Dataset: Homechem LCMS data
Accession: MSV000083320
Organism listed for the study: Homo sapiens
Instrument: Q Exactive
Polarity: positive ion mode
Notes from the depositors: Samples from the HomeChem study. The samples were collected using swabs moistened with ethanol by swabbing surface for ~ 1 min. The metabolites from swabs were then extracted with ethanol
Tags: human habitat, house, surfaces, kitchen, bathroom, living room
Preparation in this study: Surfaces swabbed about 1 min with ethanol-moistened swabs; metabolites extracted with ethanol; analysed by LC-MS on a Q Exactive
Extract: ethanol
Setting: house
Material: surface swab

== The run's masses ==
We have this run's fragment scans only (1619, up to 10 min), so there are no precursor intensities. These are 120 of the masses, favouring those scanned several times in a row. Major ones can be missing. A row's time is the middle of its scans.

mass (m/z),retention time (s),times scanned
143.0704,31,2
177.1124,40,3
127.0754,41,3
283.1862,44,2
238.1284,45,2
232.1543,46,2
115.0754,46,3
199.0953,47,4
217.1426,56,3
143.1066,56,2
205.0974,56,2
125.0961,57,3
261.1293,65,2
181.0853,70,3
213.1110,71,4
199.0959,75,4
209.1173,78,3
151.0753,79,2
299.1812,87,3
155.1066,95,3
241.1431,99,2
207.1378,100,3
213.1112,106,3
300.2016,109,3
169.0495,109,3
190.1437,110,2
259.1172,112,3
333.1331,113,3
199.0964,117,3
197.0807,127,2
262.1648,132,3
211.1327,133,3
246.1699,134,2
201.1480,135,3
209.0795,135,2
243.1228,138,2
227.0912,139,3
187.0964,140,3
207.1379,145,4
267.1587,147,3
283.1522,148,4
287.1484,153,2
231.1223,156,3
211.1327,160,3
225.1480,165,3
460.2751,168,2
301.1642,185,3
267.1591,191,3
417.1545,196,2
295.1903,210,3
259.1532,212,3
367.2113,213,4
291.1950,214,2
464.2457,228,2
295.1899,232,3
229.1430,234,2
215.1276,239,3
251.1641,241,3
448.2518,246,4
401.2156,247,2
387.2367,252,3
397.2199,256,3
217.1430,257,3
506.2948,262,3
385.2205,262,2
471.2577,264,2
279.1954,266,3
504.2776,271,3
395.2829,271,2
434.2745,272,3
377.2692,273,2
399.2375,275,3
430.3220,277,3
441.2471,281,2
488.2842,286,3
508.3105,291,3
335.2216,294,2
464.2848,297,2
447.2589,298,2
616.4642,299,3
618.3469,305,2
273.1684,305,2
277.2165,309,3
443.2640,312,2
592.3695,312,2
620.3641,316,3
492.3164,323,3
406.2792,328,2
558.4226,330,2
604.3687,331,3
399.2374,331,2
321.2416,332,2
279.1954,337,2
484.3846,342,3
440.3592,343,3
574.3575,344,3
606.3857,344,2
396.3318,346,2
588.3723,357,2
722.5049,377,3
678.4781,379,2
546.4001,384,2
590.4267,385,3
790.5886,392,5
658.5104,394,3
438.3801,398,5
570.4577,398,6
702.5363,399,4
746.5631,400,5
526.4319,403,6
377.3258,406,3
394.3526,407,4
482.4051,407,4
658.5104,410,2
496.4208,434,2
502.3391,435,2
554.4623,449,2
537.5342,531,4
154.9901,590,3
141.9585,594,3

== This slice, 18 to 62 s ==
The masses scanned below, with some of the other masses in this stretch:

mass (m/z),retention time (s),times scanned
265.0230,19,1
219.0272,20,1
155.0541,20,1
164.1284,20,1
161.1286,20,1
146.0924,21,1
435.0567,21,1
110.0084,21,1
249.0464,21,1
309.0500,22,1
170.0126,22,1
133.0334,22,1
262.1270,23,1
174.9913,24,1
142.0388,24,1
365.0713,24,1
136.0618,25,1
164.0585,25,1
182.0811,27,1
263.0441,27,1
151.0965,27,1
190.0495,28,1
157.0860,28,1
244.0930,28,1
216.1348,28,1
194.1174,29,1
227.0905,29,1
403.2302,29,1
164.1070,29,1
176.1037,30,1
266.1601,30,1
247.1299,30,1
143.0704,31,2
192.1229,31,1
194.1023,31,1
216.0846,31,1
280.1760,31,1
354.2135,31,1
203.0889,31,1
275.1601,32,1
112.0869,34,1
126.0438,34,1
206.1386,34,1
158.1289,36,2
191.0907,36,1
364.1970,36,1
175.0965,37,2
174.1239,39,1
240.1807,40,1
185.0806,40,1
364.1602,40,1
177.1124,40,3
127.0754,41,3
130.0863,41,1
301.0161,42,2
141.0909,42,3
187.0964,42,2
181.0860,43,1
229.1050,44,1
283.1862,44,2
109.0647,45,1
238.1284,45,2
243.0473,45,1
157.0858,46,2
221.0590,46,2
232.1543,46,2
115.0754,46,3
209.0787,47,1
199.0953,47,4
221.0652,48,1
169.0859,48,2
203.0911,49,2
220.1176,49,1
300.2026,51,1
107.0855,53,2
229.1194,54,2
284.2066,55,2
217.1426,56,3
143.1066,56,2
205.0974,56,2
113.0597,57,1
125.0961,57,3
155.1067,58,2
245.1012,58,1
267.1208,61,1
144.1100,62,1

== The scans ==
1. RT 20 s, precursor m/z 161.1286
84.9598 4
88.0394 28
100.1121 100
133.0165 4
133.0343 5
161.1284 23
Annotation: Composition C7H17N2O2+; not identified further. Confidence 0.99.
Assigned peaks:
  88.0394 C3H6NO2+ loss of C4H11N
  100.1121 C6H14N+ loss of CH3NO2
  161.1284 C7H17N2O2+ precursor

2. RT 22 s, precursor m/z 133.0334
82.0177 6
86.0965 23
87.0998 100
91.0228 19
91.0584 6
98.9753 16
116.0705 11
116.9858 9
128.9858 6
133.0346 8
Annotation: Neutral losses: C2H2O to 91.0228.

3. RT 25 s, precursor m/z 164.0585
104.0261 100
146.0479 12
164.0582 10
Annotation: Formula candidates: C5H11ClN3O+ 0.13. Neutral losses: H2O to 146.0479.

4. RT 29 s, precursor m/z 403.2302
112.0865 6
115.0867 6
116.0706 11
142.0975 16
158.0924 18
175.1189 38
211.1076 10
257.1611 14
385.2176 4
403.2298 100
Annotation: Likely formula C16H30N6O6 ([M+H]+, ion C16H31N6O6+). Confidence 0.90.
Assigned peaks:
  112.0865 C5H10N3+
  115.0867 C5H11N2O+
  116.0706 C5H10NO2+
  142.0975 C6H12N3O+
  158.0924 C6H12N3O2+
  175.1189 C6H15N4O2+
  211.1076 C10H15N2O3+ loss of C6H16N4O3
  257.1611 C11H21N4O3+ loss of C5H10N2O3
  403.2298 C16H31N6O6+ precursor
Possible structures for C16H30N6O6 [M+H]+ (probability):
  glutamylvalylarginine, CC(C)C(NC(=O)C(N)CCC(=O)O)C(=O)NC(CCCN=C(N)N)C(=O)O 28%
  not listed 72%

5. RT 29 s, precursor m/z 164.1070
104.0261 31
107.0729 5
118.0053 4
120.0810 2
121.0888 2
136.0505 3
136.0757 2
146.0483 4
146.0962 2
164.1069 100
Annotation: Likely formula C10H13NO ([M+H]+, ion C10H14NO+). Confidence 0.91.
Assigned peaks:
  104.0261 C7H4O+•
  107.0729 C7H9N+•
  120.0810 C8H10N+ loss of C2H4O
  136.0757 C8H10NO+ loss of C2H4
  146.0962 C10H12N+ loss of H2O
  164.1069 C10H14NO+ precursor
Possible structures for C10H13NO [M+H]+ (probability):
  5-acetyl-6-methyl-2,3-dihydro-1H-pyrrolizine, CC(=O)c1c(C)cc2n1CCC2 10%
  C=C(O)CNc1cccc(C)c1 (in silico) 4%
  CCc1ccc(C2OC2C)nc1 (in silico) 3%
  not listed 83%

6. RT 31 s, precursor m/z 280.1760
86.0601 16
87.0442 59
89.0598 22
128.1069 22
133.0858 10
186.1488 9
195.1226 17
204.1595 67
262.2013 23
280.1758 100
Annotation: Fragments with one fitting formula: 133.0858 C6H13O3+, 128.1069 C7H14NO+, 89.0598 C4H9O2+, 87.0442 C4H7O2+, 86.0601 C4H8NO+. Commonly read as 133.0858 (polyethylene glycol unit), 89.0598 (polyethylene glycol unit), though other structures fit.

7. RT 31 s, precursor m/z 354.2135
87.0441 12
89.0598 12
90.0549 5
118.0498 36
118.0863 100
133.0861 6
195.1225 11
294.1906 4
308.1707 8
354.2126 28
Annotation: Formula candidates: C15H32NO8+ 0.69. Under C15H32NO8+: peaks explained: 308.1707 C13H26NO7+, 195.1225 C8H19O5+, 133.0861 C6H13O3+, 89.0598 C4H9O2+, 87.0441 C4H7O2+.

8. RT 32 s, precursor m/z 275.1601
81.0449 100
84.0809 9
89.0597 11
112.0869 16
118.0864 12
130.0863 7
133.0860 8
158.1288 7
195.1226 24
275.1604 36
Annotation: Likely formula C12H22N2O5 ([M+H]+, ion C12H23N2O5+). A better scan would help confirm this. Confidence 0.75.
Assigned peaks:
  81.0449 C4H5N2+ loss of C8H18O5
  84.0809 C5H10N+ loss of C7H13NO5
  89.0597 C4H9O2+ loss of C8H14N2O3
  118.0864 C5H12NO2+ loss of C7H11NO3
  130.0863 C6H12NO2+ loss of C6H11NO3
  133.0860 C6H13O3+ loss of C6H10N2O2
  195.1226 C8H19O5+ loss of C4H4N2
  275.1604 C12H23N2O5+ precursor
Possible structures for C12H22N2O5 [M+H]+ (probability):
  2-(6-aminohexanoylamino)hexanedioic acid, NCCCCCC(=O)NC(CCCC(=O)O)C(=O)O 9%
  CC(=O)NCCCCNC(CCCC(=O)O)C(=O)O 9%
  not listed 82%

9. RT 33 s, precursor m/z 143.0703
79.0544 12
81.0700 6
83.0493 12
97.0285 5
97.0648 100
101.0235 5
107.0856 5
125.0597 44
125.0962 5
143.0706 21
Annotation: Composition C7H11O3+; not identified further. Confidence 0.99.
Assigned peaks:
  79.0544 C6H7+ loss of CH2O2 + H2O
  81.0700 C6H9+ loss of CH2O3
  83.0493 C5H7O+ loss of C2H4O2
  97.0285 C5H5O2+ loss of C2H6O
  97.0648 C6H9O+ loss of CH2O2
  101.0235 C4H5O3+ loss of C3H6
  125.0597 C7H9O2+ loss of H2O
  143.0706 C7H11O3+ precursor

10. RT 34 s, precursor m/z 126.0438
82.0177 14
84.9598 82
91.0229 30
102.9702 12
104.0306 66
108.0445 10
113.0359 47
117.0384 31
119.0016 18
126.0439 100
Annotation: No annotation.

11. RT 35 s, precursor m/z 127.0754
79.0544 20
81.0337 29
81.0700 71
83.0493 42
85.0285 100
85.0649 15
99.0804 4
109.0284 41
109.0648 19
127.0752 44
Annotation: Composition C7H11O2+; not identified further. Confidence 1.00.
Assigned peaks:
  79.0544 C6H7+ loss of CH4O2
  81.0337 C5H5O+ loss of C2H6O
  81.0700 C6H9+ loss of CH2O2
  83.0493 C5H7O+ loss of C2H4O
  85.0285 C4H5O2+ loss of C3H6
  85.0649 C5H9O+ loss of C2H2O
  109.0648 C7H9O+ loss of H2O
  127.0752 C7H11O2+ precursor

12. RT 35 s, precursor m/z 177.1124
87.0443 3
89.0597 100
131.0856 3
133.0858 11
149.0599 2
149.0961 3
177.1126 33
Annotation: Composition C8H17O4+; not identified further. Confidence 1.00.
Assigned peaks:
  89.0597 C4H9O2+ loss of C4H8O2
  133.0858 C6H13O3+ loss of C2H4O
  177.1126 C8H17O4+ precursor

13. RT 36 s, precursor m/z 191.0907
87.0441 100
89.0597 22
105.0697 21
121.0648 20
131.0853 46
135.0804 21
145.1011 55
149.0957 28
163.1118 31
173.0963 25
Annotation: Fragments with one fitting formula: 145.1011 C11H13+, 105.0697 C8H9+, 89.0597 C4H9O2+, 87.0441 C4H7O2+. Commonly read as 89.0597 (polyethylene glycol unit), though other structures fit.

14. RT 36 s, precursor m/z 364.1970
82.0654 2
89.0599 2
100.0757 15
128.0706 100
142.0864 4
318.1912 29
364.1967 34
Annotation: Level 4: C16H30NO8+.
Assigned peaks:
  100.0757 C5H10NO+
  128.0706 C6H10NO2+
  142.0864 C7H12NO2+
  318.1912 C15H28NO6+ loss of CH2O2
  364.1967 C16H30NO8+ precursor

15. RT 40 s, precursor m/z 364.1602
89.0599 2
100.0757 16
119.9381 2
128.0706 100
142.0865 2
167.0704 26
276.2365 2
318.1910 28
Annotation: Tentative composition C15H26NO9+. A better scan would help confirm this. Confidence 0.72.
Assigned peaks:
  167.0704 C9H11O3+ loss of C6H15NO6

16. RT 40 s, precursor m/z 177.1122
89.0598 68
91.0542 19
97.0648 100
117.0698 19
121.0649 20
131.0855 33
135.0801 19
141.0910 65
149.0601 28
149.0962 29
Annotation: Composition C8H17O4+; not identified further. Confidence 0.94.
Assigned peaks:
  89.0598 C4H9O2+ loss of C4H8O2
  91.0542 C7H7+
  97.0648 C6H9O+
  141.0910 C8H13O2+ loss of 2 H2O

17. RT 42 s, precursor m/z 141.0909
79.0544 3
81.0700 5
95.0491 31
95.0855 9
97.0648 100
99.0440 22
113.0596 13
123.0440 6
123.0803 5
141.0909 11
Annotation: Composition C8H13O2+; not identified further. Confidence 1.00.
Assigned peaks:
  81.0700 C6H9+ loss of C2H4O2
  95.0491 C6H7O+ loss of C2H6O
  95.0855 C7H11+ loss of CH2O2
  97.0648 C6H9O+ loss of C2H4O
  99.0440 C5H7O2+ loss of C3H6
  113.0596 C6H9O2+ loss of C2H4
  123.0803 C8H11O+ loss of H2O
  141.0909 C8H13O2+ precursor

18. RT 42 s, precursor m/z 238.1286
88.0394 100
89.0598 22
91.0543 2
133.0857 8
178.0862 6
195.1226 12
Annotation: Composition C9H20NO6+; not identified further. Confidence 1.00.
Assigned peaks:
  88.0394 C3H6NO2+ loss of C6H14O4
  89.0598 C4H9O2+ loss of C5H11NO4
  133.0857 C6H13O3+ loss of C3H7NO3
  195.1226 C8H19O5+ loss of HNCO

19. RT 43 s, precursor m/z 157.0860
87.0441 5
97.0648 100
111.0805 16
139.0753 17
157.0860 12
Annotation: Composition C8H13O3+; not identified further. Confidence 1.00.
Assigned peaks:
  87.0441 C4H7O2+ loss of C4H6O
  97.0648 C6H9O+ loss of C2H4O2
  111.0805 C7H11O+ loss of CH2O2
  139.0753 C8H11O2+ loss of H2O
  157.0860 C8H13O3+ precursor

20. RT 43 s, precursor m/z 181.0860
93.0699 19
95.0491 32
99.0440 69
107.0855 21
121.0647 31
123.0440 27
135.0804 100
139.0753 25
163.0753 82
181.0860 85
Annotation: Composition C10H13O3+; not identified further. Confidence 1.00.
Assigned peaks:
  93.0699 C7H9+ loss of C3H4O3
  95.0491 C6H7O+ loss of C4H6O2
  99.0440 C5H7O2+ loss of C5H6O
  107.0855 C8H11+ loss of C2H2O3
  121.0647 C8H9O+ loss of C2H4O2
  123.0440 C7H7O2+ loss of C3H6O
  135.0804 C9H11O+ loss of CH2O2
  139.0753 C8H11O2+ loss of C2H2O
  163.0753 C10H11O2+ loss of H2O
  181.0860 C10H13O3+ precursor

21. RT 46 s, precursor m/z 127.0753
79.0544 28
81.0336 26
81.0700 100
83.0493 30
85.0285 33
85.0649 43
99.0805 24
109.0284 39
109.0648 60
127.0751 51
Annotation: Composition C7H11O2+; not identified further. Confidence 1.00.
Assigned peaks:
  79.0544 C6H7+ loss of CH4O2
  81.0336 C5H5O+ loss of C2H6O
  81.0700 C6H9+ loss of CH2O2
  83.0493 C5H7O+ loss of C2H4O
  85.0285 C4H5O2+ loss of C3H6
  85.0649 C5H9O+ loss of C2H2O
  99.0805 C6H11O+ loss of CO
  109.0648 C7H9O+ loss of H2O
  127.0751 C7H11O2+ precursor

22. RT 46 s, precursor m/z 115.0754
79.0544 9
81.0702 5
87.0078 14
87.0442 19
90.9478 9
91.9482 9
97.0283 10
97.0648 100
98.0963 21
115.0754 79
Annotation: Likely formula C6H10O2 ([M+H]+, ion C6H11O2+). Confidence 0.97.
Assigned peaks:
  79.0544 C6H7+ loss of 2 H2O
  87.0442 C4H7O2+ loss of C2H4
  97.0648 C6H9O+ loss of H2O
  115.0754 C6H11O2+ precursor
Possible structures for C6H10O2 [M+H]+ (probability):
  3-hexenoic acid, CCC=CCC(=O)O 7%
  Adipaldehyde, O=CCCCCC=O 6%
  4-methyl-2-oxopentanal, CC(C)CC(=O)C=O 5%
  2,3-hexanedione, CCCC(=O)C(C)=O 5%
  Hexane-2,5-dione, CC(=O)CCC(C)=O 4%
  not listed 73%

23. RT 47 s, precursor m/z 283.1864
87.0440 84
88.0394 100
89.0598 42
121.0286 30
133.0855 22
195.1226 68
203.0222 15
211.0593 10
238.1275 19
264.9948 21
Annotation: Likely formula C11H23NO6 ([M+NH4]+, ion C11H27N2O6+). A better scan would help confirm this. Confidence 0.83.
Assigned peaks:
  87.0440 C4H7O2+
  88.0394 C3H6NO2+
  89.0598 C4H9O2+ loss of C7H18N2O4
  121.0286 C7H5O2+
  133.0855 C6H13O3+ loss of C5H14N2O3
  195.1226 C8H19O5+ loss of C3H8N2O
  238.1275 C9H20NO6+ loss of C2H7N

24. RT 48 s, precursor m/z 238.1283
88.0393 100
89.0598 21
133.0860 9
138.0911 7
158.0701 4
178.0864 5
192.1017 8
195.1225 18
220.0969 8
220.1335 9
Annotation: [M+H]+ of C9H19NO6, probably 2-[2-[2-(2-hydroxyethoxy)ethoxy]ethoxy]ethyl carbamate, NC(=O)OCCOCCOCCOCCO. Confidence 0.72.
Assigned peaks:
  88.0393 C3H6NO2+ loss of C6H14O4
  89.0598 C4H9O2+ loss of C5H11NO4
  133.0860 C6H13O3+ loss of C3H7NO3
  138.0911 C8H12NO+
  195.1225 C8H19O5+ loss of HNCO
Possible structures for C9H19NO6 [M+H]+ (probability):
  2-[2-[2-(2-hydroxyethoxy)ethoxy]ethoxy]ethyl carbamate, NC(=O)OCCOCCOCCOCCO 72%
  not listed 28%

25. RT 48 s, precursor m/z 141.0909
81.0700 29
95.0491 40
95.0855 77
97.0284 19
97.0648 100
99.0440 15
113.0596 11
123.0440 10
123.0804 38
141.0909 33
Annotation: Composition C8H13O2+; not identified further. Confidence 1.00.
Assigned peaks:
  81.0700 C6H9+ loss of C2H4O2
  95.0491 C6H7O+ loss of C2H6O
  95.0855 C7H11+ loss of CH2O2
  97.0284 C5H5O2+ loss of C3H8
  97.0648 C6H9O+ loss of C2H4O
  99.0440 C5H7O2+ loss of C3H6
  113.0596 C6H9O2+ loss of C2H4
  123.0804 C8H11O+ loss of H2O
  141.0909 C8H13O2+ precursor

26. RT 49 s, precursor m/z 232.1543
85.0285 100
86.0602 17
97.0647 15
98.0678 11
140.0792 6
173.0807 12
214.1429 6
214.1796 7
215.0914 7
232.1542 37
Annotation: Composition C11H22NO4+; not identified further. Confidence 1.00.
Assigned peaks:
  85.0285 C4H5O2+ loss of C7H17NO2
  86.0602 C4H8NO+ loss of C7H14O3
  97.0647 C6H9O+ loss of C5H13NO3
  173.0807 C8H13O4+ loss of C3H9N
  214.1429 C11H20NO3+ loss of H2O
  232.1542 C11H22NO4+ precursor

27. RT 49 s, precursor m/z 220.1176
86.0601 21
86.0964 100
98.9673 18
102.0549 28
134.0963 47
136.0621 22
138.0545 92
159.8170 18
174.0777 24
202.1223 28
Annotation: Tentative composition C9H18NO5+. Confidence 0.68. Class: Carboxylic acids and derivatives.
Assigned peaks:
  86.0601 C4H8NO+ loss of C5H10O4
  86.0964 C5H12N+ loss of C4H6O5
  102.0549 C4H8NO2+ loss of C5H10O3
  138.0545 C7H8NO2+
Possible structures for C9H17NO5 [M+H]+ (probability):
  2-(2-hydroxyethoxycarbonylamino)-4-methylpentanoic acid, CC(C)CC(NC(=O)OCCO)C(=O)O 11%
  not listed 89%

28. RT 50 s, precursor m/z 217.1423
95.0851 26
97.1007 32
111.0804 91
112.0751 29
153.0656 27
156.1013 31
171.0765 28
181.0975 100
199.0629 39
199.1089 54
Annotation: Tentative composition C11H21O4+. A better scan would help confirm this.

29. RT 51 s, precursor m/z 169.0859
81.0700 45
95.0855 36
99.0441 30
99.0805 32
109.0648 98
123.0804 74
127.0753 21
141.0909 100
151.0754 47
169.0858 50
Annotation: Composition C9H13O3+; not identified further. Confidence 1.00.
Assigned peaks:
  81.0700 C6H9+ loss of C3H4O3
  95.0855 C7H11+ loss of C2H2O3
  99.0441 C5H7O2+ loss of C4H6O
  99.0805 C6H11O+ loss of C3H2O2
  109.0648 C7H9O+ loss of C2H4O2
  123.0804 C8H11O+ loss of CH2O2
  127.0753 C7H11O2+ loss of C2H2O
  141.0909 C8H13O2+ loss of CO
  151.0754 C9H11O2+ loss of H2O
  169.0858 C9H13O3+ precursor

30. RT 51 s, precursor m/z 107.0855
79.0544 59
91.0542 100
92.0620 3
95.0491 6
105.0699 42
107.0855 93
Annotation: Composition C8H11+; not identified further. Confidence 1.00.
Assigned peaks:
  79.0544 C6H7+ loss of C2H4
  91.0542 C7H7+ loss of CH4
  107.0855 C8H11+ precursor

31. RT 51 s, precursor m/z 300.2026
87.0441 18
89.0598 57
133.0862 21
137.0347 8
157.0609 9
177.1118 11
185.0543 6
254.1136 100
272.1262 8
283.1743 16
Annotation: Tentative composition C12H30NO7+. A better scan would help confirm this. Confidence 0.87.
Assigned peaks:
  87.0441 C4H7O2+
  89.0598 C4H9O2+
  133.0862 C6H13O3+
  283.1743 C12H27O7+ loss of NH3

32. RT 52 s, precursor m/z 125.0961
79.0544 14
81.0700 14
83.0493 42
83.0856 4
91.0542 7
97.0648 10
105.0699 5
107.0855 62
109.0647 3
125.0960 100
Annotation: Composition C8H13O+; not identified further. Possibly formed in the source. Confidence 1.00.
Assigned peaks:
  79.0544 C6H7+ loss of C2H6O
  81.0700 C6H9+ loss of C2H4O
  83.0493 C5H7O+ loss of C3H6
  83.0856 C6H11+ loss of C2H2O
  91.0542 C7H7+
  97.0648 C6H9O+ loss of C2H4
  107.0855 C8H11+ loss of H2O
  109.0647 C7H9O+ loss of CH4
  125.0960 C8H13O+ precursor

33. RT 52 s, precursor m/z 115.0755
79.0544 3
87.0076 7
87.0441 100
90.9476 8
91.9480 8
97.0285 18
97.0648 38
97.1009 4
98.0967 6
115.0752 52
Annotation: Likely formula C6H10O2 ([M+H]+, ion C6H11O2+). Confidence 0.95.
Assigned peaks:
  87.0441 C4H7O2+ loss of C2H4
  97.0648 C6H9O+ loss of H2O
  115.0752 C6H11O2+ precursor
Possible structures for C6H10O2 [M+H]+ (probability):
  3-hexenoic acid, CCC=CCC(=O)O 7%
  Adipaldehyde, O=CCCCCC=O 6%
  4-methyl-2-oxopentanal, CC(C)CC(=O)C=O 5%
  2,3-hexanedione, CCCC(=O)C(C)=O 5%
  Hexane-2,5-dione, CC(=O)CCC(C)=O 4%
  not listed 73%

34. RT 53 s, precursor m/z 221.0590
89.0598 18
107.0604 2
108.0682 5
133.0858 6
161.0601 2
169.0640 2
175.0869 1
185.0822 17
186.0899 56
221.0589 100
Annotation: Likely formula C10H9ClN4 ([M+H]+, ion C10H10ClN4+). Confidence 0.93.
Assigned peaks:
  185.0822 C10H9N4+ loss of HCl
  186.0899 C10H10N4+•
  221.0589 C10H10ClN4+ precursor
Possible structures for C10H9ClN4 [M+H]+ (probability):
  4-N-(6-chloropyridazin-3-yl)benzene-1,4-diamine, Nc1ccc(Nc2ccc(Cl)nn2)cc1 28%
  4-N-(5-chloropyrimidin-2-yl)benzene-1,4-diamine, Nc1ccc(Nc2ncc(Cl)cn2)cc1 4%
  Nc1ccc(Nc2nccc(Cl)n2)cc1 (in silico) 3%
  not listed 65%

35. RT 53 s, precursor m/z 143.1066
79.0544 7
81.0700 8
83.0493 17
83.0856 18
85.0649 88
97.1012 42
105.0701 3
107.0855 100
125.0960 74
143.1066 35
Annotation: Likely formula C8H14O2 ([M+H]+, ion C8H15O2+). Confidence 0.80.
Assigned peaks:
  79.0544 C6H7+
  81.0700 C6H9+ loss of C2H6O2
  83.0493 C5H7O+ loss of C3H8O
  83.0856 C6H11+ loss of C2H4O2
  85.0649 C5H9O+ loss of C3H6O
  97.1012 C7H13+ loss of CH2O2
  107.0855 C8H11+ loss of 2 H2O
  125.0960 C8H13O+ loss of H2O
  143.1066 C8H15O2+ precursor

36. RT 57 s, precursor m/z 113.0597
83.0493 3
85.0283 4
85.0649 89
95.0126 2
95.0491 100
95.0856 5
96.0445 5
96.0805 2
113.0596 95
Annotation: Likely formula C6H8O2 ([M+H]+, ion C6H9O2+). Confidence 0.92.
Assigned peaks:
  85.0649 C5H9O+ loss of CO
  95.0491 C6H7O+ loss of H2O
  113.0596 C6H9O2+ precursor
Possible structures for C6H8O2 [M+H]+ (probability):
  3-Methyl-1,2-cyclopentanedione, CC1CCC(=O)C1=O 13%
  4-methyl-2-oxopent-3-enal, CC(C)=CC(=O)C=O 6%
  2-methylpent-2-enedial, CC(C=O)=CCC=O 3%
  not listed 78%

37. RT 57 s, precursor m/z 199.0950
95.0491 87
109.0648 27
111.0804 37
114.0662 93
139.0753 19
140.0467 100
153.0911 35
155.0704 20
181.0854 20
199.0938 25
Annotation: Neutral losses: H2O to 181.0854. Fragments with one fitting formula: 155.0704 C8H11O3+, 153.0911 C9H13O2+, 114.0662 C4H8N3O+, 111.0804 C7H11O+, 109.0648 C7H9O+, 95.0491 C6H7O+.

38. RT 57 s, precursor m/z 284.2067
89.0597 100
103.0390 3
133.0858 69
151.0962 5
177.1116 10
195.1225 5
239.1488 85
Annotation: [M+NH4]+ of C12H26O6; best candidate, uncertain: 3,6,9,12,15-Pentaoxaheptadecan-1-ol, CCOCCOCCOCCOCCOCCO. Confidence 0.55.
Assigned peaks:
  89.0597 C4H9O2+
  133.0858 C6H13O3+
  151.0962 C6H15O4+ loss of C6H15NO2
  195.1225 C8H19O5+ loss of C4H11NO
  239.1488 C10H23O6+ loss of C2H7N
Possible structures for C12H26O6 [M+NH4]+ (probability):
  3,6,9,12,15-Pentaoxaheptadecan-1-ol, CCOCCOCCOCCOCCOCCO 55%
  not listed 45%

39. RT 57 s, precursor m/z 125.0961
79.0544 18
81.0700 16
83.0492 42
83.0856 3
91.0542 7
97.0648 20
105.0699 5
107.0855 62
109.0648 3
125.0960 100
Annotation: Appears at about the same time as scan 35, and the two masses fit one molecule, C8H14O2, as [M+H]+ there and [M+H-H2O]+ here. So this ion is probably C8H13O+.
Assigned peaks:
  79.0544 C6H7+ loss of C2H6O
  81.0700 C6H9+ loss of C2H4O
  83.0492 C5H7O+ loss of C3H6
  83.0856 C6H11+ loss of C2H2O
  91.0542 C7H7+
  97.0648 C6H9O+ loss of C2H4
  107.0855 C8H11+ loss of H2O
  109.0648 C7H9O+ loss of CH4
  125.0960 C8H13O+ precursor

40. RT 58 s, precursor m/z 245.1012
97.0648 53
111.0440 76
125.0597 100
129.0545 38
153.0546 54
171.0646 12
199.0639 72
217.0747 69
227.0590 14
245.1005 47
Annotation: Tentative composition C11H17O6+. Another ion of the same compound would help confirm this. Confidence 0.88.
Assigned peaks:
  97.0648 C6H9O+ loss of C5H8O5
  111.0440 C6H7O2+ loss of C5H10O4
  125.0597 C7H9O2+ loss of C4H8O4
  129.0545 C6H9O3+ loss of C5H8O3
  153.0546 C8H9O3+ loss of C3H8O3
  171.0646 C8H11O4+ loss of C3H6O2
  245.1005 C11H17O6+ precursor

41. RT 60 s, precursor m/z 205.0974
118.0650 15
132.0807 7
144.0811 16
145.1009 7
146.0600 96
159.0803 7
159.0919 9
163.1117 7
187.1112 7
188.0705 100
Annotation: Tentative: Tryptophan (C11H12N2O2, [M+H]+), NC(Cc1c[nH]c2ccccc12)C(=O)O, or a close isomer. Alternative with the same formula: O=C(O)CNCc1c[nH]c2ccccc12.
Assigned peaks:
  118.0650 C8H8N+ loss of C3H5NO2
  132.0807 C9H10N+ loss of C2H3NO2
  144.0811 C10H10N+ loss of CH3NO2
  146.0600 C9H8NO+ loss of C2H5NO
  159.0919 C10H11N2+ loss of CH2O2
  188.0705 C11H10NO2+ loss of NH3

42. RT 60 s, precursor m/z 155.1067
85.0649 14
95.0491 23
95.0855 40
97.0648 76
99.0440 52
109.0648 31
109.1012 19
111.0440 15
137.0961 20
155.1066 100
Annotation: Composition C9H15O2+; not identified further. Confidence 1.00.
Assigned peaks:
  85.0649 C5H9O+ loss of C4H6O
  95.0491 C6H7O+ loss of C3H8O
  95.0855 C7H11+ loss of C2H4O2
  97.0648 C6H9O+ loss of C3H6O
  99.0440 C5H7O2+ loss of C4H8
  109.0648 C7H9O+ loss of C2H6O
  109.1012 C8H13+ loss of CH2O2
  111.0440 C6H7O2+ loss of C3H8
  137.0961 C9H13O+ loss of H2O
  155.1066 C9H15O2+ precursor

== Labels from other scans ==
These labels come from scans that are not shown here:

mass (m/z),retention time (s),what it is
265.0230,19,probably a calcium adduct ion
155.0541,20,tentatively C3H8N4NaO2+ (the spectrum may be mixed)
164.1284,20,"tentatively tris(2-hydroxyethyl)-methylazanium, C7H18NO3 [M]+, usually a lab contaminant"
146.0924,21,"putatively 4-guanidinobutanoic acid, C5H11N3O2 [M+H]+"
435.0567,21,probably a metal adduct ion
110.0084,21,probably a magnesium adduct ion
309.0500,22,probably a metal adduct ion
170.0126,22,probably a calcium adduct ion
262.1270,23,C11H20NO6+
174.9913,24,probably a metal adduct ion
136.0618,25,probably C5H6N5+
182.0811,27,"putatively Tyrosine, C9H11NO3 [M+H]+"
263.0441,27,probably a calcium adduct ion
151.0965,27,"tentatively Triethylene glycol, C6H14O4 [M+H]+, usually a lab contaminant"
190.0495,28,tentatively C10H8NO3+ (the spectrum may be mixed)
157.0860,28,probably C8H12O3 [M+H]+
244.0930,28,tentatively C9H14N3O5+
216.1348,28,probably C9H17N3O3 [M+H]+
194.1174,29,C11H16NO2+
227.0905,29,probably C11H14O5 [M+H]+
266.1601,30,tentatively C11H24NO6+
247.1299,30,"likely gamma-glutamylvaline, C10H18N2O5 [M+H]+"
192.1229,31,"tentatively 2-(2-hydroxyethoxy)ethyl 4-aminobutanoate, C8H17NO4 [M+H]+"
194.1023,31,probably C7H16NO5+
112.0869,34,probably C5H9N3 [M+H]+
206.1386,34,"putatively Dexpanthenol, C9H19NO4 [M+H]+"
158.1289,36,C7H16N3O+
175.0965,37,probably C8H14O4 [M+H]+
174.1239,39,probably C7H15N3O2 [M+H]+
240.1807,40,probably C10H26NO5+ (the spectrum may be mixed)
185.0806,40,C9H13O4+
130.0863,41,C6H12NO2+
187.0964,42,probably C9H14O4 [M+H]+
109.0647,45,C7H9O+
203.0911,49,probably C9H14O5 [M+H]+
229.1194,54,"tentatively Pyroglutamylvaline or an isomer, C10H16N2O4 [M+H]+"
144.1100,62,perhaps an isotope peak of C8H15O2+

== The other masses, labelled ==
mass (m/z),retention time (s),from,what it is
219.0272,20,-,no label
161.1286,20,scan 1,C7H17N2O2+
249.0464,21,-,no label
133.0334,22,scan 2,no label
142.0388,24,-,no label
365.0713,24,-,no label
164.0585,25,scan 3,no label
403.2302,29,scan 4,probably C16H30N6O6 [M+H]+
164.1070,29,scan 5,probably C10H13NO [M+H]+
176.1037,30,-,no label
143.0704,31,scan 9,C7H11O3+
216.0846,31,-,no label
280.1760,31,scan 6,no label
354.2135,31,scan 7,no label
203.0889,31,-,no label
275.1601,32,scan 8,probably C12H22N2O5 [M+H]+
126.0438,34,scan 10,no label
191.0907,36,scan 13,no label
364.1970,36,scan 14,C16H30NO8+
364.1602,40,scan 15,tentatively C15H26NO9+
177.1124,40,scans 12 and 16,C8H17O4+
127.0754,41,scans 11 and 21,C7H11O2+
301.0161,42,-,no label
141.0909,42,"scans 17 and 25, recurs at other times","C8H13O2+ (perhaps background, or a peak's tail)"
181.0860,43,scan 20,C10H13O3+
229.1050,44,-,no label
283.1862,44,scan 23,probably C11H23NO6 [M+NH4]+
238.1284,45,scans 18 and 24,"likely 2-[2-[2-(2-hydroxyethoxy)ethoxy]ethoxy]ethyl carbamate, C9H19NO6 [M+H]+, usually a lab contaminant"
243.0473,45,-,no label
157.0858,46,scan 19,C8H13O3+
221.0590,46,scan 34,probably C10H9ClN4 [M+H]+
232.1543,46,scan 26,C11H22NO4+
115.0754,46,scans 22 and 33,probably C6H10O2 [M+H]+
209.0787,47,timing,probably [M+Na]+ of the molecule that gives 187.0964 (C9H14O4)
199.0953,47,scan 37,no label
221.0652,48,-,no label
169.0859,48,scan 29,C9H13O3+
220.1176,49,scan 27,tentatively C9H18NO5+
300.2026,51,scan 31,tentatively C12H30NO7+
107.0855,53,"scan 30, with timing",probably [M+H-2H2O]+ of the molecule that gives 143.1066 (C8H14O2)
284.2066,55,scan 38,"tentatively 3,6,9,12,15-Pentaoxaheptadecan-1-ol, C12H26O6 [M+NH4]+, usually a lab contaminant"
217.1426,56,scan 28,tentatively C11H21O4+
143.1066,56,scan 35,probably C8H14O2 [M+H]+
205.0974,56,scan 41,"tentatively Tryptophan or an isomer, C11H12N2O2 [M+H]+"
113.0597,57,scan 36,probably C6H8O2 [M+H]+
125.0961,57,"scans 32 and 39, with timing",probably [M+H-H2O]+ of the molecule that gives 143.1066 (C8H14O2)
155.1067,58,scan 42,C9H15O2+
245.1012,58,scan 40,tentatively C11H17O6+
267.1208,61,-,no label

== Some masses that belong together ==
- At 42 s, 2 masses probably come from one molecule, C9H14O4: 187.0964 [M+H]+ and 209.0787 [M+Na]+.
- At 56 s, 3 masses probably come from one molecule, C8H14O2: 143.1066 [M+H]+, 125.0961 [M+H-H2O]+ and 107.0855 [M+H-2H2O]+.